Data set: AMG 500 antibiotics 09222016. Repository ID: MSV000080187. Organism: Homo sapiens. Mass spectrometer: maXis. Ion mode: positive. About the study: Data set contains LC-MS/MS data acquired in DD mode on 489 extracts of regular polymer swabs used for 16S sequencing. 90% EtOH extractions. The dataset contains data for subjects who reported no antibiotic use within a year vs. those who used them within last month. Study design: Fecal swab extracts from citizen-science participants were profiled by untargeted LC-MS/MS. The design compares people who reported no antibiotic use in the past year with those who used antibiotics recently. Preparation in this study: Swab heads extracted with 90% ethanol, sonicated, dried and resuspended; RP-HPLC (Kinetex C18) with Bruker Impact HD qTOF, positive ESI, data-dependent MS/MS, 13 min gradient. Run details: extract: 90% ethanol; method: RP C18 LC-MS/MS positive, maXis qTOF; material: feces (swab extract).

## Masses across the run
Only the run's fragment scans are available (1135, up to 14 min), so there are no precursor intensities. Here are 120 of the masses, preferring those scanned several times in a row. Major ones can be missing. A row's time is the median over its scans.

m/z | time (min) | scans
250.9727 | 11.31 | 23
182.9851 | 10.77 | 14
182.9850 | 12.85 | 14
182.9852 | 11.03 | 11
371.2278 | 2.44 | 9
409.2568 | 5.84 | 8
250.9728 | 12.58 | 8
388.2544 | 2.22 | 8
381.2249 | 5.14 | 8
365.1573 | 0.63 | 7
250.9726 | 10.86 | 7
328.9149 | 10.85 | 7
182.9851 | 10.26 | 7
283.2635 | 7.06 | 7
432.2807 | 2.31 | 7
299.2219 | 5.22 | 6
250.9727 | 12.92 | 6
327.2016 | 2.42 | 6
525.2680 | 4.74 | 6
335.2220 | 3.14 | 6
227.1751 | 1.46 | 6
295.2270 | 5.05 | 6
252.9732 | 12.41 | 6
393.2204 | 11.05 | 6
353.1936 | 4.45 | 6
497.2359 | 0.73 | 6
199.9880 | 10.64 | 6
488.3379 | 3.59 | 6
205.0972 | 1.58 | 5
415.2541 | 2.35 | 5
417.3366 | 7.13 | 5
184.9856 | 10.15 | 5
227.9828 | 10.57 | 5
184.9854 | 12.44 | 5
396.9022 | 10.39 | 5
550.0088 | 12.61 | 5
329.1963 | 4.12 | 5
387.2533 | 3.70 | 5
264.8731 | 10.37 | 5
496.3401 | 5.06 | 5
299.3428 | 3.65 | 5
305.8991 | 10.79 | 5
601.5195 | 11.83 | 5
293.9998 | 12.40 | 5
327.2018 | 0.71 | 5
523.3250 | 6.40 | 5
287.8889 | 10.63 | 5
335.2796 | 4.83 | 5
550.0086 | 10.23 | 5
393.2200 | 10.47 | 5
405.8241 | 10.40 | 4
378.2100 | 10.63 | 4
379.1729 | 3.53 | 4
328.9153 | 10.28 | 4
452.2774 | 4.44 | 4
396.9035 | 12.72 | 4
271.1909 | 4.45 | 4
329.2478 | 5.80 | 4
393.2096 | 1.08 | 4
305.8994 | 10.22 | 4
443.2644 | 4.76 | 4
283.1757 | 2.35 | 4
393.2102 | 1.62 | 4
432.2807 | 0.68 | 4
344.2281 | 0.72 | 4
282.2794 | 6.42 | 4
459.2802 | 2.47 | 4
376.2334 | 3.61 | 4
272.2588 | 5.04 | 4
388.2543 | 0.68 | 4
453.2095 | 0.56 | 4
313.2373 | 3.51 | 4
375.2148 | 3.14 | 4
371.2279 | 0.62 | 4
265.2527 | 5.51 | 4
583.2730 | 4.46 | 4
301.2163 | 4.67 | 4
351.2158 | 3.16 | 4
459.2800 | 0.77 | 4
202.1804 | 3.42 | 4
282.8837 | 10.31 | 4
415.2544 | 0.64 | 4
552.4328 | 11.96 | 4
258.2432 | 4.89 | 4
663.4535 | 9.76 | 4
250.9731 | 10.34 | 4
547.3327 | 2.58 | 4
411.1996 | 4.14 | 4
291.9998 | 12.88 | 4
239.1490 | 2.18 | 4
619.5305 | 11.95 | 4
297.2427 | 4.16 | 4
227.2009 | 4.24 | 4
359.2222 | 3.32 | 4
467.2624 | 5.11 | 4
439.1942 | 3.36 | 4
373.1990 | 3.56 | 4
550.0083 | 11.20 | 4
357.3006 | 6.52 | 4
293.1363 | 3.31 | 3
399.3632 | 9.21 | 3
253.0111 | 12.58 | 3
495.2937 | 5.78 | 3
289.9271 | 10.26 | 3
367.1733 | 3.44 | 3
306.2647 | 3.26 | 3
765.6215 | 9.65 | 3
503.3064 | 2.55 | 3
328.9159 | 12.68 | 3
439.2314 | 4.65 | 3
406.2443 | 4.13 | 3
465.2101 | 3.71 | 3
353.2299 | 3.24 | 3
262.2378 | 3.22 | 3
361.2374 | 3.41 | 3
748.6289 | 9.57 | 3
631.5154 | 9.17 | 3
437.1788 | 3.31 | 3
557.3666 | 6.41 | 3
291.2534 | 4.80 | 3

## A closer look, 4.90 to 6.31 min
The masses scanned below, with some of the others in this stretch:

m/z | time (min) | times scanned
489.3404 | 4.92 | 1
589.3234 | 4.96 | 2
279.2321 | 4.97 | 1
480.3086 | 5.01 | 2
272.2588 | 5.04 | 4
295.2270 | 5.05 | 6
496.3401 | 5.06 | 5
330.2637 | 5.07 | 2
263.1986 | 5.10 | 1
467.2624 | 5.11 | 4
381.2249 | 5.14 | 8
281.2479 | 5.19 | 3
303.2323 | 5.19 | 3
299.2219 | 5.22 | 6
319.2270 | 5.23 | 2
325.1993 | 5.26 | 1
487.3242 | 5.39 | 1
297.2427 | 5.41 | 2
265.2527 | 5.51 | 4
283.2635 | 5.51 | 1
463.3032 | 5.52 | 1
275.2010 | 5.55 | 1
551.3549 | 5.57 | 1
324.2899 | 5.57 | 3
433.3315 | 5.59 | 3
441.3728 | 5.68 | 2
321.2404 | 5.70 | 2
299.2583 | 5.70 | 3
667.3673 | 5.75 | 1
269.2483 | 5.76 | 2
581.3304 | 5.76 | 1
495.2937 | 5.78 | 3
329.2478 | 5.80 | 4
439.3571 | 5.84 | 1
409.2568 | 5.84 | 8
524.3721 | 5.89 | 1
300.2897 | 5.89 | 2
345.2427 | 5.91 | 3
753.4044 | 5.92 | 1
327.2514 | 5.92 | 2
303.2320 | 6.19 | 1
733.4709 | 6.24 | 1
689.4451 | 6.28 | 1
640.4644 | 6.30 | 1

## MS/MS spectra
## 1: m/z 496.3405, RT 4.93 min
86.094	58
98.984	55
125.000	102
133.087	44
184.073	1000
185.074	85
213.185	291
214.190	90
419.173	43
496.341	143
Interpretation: Ion formula C24H51NO7P+; adduct and structure open. Confidence 1.00. Likely class: Glycerophospholipids.

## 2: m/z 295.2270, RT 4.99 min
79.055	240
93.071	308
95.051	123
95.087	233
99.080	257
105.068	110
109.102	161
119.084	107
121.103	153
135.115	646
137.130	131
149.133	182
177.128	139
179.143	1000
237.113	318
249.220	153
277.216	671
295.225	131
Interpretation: Ion formula C18H31O3+; adduct and structure open. Confidence 1.00.

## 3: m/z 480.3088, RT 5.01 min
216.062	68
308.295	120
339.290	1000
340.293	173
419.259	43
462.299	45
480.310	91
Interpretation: LPE 18:1, C23H46NO7P, [M+H]+; lysophosphatidylethanolamine by its class-specific fragments.

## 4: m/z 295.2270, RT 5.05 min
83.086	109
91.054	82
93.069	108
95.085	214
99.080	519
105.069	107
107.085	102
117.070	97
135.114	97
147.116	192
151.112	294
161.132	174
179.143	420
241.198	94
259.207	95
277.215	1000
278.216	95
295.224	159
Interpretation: Tentative: FA 18:3;O (C18H30O3, [M+H]+). Belongs to fatty acid.

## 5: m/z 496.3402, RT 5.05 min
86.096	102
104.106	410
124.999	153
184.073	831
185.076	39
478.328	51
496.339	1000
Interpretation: Lipid: LPC 16:0 (C24H50NO7P, [M+H]+). Branching and the place of the chain on the backbone are not determined.

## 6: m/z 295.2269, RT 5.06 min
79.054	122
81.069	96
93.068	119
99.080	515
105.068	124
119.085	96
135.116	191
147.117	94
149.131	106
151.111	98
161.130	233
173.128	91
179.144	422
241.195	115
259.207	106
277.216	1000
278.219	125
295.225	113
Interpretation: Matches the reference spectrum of FA 18:3;O: C18H30O3, ion [M+H]+. Belongs to fatty acid.

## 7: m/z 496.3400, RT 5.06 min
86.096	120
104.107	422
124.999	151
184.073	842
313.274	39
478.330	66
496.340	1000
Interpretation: LPC 16:0, C24H50NO7P, [M+H]+; lysophosphatidylcholine by its class-specific fragments.

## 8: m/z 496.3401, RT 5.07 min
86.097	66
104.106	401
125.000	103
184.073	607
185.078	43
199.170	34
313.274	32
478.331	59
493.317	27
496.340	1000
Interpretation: Assigned product ions: 184.073 C5H15NO4P+, 125.000 C2H6O4P+, 104.106 C5H14NO+, 86.097 C5H12N+. [M+H]+ of LPC 16:0, C24H50NO7P (rule-based lipid annotation). The spectrum gives chain length, not branching or attachment site.

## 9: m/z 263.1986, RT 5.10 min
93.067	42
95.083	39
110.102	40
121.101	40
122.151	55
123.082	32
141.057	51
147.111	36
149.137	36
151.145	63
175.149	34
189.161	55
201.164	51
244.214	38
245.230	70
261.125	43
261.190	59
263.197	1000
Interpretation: Ion formula probably C15H28NaO2+. This ion alone may not settle the call.

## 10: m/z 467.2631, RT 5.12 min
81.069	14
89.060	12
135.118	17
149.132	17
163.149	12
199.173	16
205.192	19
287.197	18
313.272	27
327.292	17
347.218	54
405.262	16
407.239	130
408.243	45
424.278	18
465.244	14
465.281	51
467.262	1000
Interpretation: Assigned ions: 407.239 C21H36NaO6+, 347.218 C19H32NaO4+, 287.197 C17H28NaO2+. Likely formula C23H40O8 ([M+Na]+, ion C23H40NaO8+). Confidence 0.92.

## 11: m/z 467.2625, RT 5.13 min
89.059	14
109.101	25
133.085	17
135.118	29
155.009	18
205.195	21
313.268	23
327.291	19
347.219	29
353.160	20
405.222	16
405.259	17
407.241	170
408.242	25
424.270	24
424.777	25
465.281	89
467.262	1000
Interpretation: Likely formula C23H40O8 ([M+Na]+, ion C23H40NaO8+). Confidence 0.91.

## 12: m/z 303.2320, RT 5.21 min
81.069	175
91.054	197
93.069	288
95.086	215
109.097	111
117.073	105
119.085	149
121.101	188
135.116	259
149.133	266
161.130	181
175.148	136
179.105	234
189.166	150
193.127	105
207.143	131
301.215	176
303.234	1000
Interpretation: Small ions: 121.101 C9H13+, 119.085 C9H11+, 95.086 C7H11+, 91.054 C7H7+. Commonly read as 91.054 (benzyl or tropylium), though other structures fit. No formula scored well. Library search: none.

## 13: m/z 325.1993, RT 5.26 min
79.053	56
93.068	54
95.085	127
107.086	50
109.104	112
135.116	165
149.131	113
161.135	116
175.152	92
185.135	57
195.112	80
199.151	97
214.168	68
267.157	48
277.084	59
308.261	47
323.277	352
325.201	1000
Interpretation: Small ions: 95.085 C7H11+. No formula scored well. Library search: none.

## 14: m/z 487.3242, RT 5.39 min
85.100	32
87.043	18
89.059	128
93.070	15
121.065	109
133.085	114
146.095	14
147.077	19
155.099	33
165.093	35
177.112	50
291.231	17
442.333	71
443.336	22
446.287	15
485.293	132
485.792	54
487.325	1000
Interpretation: Small ions: 133.085 C6H13O3+, 121.065 C8H9O+, 89.059 C4H9O2+. Commonly read as 133.085 (polyethylene glycol unit), 89.059 (polyethylene glycol unit), though other structures fit. No formula scored well. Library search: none.

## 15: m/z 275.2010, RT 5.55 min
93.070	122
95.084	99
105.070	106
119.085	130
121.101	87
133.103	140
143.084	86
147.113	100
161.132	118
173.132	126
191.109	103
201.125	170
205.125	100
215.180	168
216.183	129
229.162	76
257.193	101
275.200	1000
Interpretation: Losses from the precursor: C2H4O2 to 215.180. Assigned ions: 173.132 C13H17+, 119.085 C9H11+, 93.070 C7H9+. Ion formula C18H27O2+; adduct and structure open.

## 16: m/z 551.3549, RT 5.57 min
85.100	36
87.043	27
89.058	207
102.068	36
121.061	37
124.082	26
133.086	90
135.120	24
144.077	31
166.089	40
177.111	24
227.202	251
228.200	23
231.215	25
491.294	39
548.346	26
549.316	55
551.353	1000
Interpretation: Small ions: 144.077 C5H10N3O2+, 133.086 C6H13O3+. Commonly read as 133.086 (polyethylene glycol unit), though other structures fit. No formula scored well. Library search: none.

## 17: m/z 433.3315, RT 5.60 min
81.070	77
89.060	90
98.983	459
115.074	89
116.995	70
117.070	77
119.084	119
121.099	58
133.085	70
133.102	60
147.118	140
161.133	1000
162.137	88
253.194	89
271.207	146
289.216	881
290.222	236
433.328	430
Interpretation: Small ions: 133.085 C6H13O3+, 89.060 C4H9O2+. No formula scored well. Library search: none.

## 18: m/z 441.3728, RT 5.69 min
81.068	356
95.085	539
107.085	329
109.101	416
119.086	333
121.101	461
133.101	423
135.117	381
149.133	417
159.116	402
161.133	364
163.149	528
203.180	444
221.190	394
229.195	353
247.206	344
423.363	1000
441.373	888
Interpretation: Assigned product ions: 149.133 C11H17+, 133.101 C10H13+, 121.101 C9H13+, 95.085 C7H11+. Ion formula C30H49O2+; adduct and structure open. Confidence 1.00. Likely class: Prenol lipids.

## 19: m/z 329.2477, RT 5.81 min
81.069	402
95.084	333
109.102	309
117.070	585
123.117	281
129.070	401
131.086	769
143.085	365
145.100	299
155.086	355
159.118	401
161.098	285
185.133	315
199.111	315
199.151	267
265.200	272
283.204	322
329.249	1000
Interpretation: Small ions: 145.100 C11H13+, 143.085 C11H11+, 131.086 C10H11+, 129.070 C10H9+, 117.070 C9H9+. No formula scored well. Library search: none.

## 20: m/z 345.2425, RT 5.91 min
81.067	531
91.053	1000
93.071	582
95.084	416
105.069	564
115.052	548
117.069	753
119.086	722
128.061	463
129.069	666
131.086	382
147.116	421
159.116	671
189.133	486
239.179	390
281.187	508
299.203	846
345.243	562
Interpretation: Ion formula C22H33O3+; adduct and structure open.

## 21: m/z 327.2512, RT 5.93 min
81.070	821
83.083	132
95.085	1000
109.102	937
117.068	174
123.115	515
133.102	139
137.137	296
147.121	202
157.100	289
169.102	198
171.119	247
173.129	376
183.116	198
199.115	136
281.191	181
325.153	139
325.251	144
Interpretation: Small ions: 81.070 C6H9+. No formula scored well. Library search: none.

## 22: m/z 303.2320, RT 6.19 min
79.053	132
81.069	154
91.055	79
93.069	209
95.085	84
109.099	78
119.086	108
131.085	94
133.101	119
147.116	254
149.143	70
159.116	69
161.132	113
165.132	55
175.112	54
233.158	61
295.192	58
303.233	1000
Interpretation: Small ions: 161.132 C12H17+, 147.116 C11H15+, 133.101 C10H13+, 131.085 C10H11+, 95.085 C7H11+. No formula scored well. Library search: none.

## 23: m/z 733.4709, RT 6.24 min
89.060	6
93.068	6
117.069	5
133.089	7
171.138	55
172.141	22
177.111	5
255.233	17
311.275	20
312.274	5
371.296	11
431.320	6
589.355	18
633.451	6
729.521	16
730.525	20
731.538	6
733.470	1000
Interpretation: Likely formula C36H70O13 ([M+Na]+, ion C36H70NaO13+).

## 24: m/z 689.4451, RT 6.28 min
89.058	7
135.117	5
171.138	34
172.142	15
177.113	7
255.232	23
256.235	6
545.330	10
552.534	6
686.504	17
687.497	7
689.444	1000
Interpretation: Likely formula C34H66O12 ([M+Na]+, ion C34H66NaO12+).

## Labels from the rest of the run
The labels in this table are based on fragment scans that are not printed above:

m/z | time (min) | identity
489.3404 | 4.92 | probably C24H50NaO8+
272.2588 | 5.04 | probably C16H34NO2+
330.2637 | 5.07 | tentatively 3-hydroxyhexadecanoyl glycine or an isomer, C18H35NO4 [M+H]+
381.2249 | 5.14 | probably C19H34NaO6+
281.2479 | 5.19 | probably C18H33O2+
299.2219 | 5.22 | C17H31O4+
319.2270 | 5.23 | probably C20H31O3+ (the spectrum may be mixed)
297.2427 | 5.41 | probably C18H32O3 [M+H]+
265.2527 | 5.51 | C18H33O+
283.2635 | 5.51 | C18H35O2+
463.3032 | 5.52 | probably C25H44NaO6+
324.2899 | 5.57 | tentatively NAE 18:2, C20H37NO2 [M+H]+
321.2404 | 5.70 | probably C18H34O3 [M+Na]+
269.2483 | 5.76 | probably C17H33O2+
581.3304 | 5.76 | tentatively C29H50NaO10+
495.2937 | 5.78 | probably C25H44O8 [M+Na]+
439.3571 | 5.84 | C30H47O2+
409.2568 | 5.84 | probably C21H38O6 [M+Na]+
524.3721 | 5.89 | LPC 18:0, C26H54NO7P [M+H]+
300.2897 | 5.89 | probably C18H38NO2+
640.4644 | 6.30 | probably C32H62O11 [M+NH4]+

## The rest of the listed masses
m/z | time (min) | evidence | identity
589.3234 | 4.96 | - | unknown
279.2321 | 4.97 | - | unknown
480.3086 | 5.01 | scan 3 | LPE 18:1, C23H46NO7P [M+H]+
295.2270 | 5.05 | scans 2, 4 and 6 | putatively FA 18:3;O, C18H30O3 [M+H]+
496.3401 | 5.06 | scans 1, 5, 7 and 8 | LPC 16:0, C24H50NO7P [M+H]+
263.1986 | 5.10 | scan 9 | tentatively C15H28NaO2+
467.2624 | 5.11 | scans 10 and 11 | probably C23H40O8 [M+Na]+
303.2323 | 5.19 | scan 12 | unknown
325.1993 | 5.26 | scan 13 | unknown
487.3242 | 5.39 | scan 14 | unknown
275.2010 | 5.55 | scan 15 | probably C18H27O2+
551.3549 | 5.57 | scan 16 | unknown
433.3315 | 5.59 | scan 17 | unknown
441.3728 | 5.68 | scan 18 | C30H49O2+
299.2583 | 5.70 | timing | probably [M+H]+ of the molecule that gives 321.2404 (C18H34O3)
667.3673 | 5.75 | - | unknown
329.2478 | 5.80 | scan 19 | unknown
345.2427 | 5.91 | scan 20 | probably C22H33O3+
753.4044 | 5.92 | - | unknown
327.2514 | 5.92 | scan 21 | unknown
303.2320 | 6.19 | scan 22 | unknown
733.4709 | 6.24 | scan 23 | probably C36H70O13 [M+Na]+, in a PEG-type series, so probably a contaminant
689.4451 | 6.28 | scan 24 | probably C34H66O12 [M+Na]+, in a PEG-type series, so probably a contaminant

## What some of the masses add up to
- At 5.70 min, 2 masses probably come from one molecule, C18H34O3: 321.2404 [M+Na]+ and 299.2583 [M+H]+.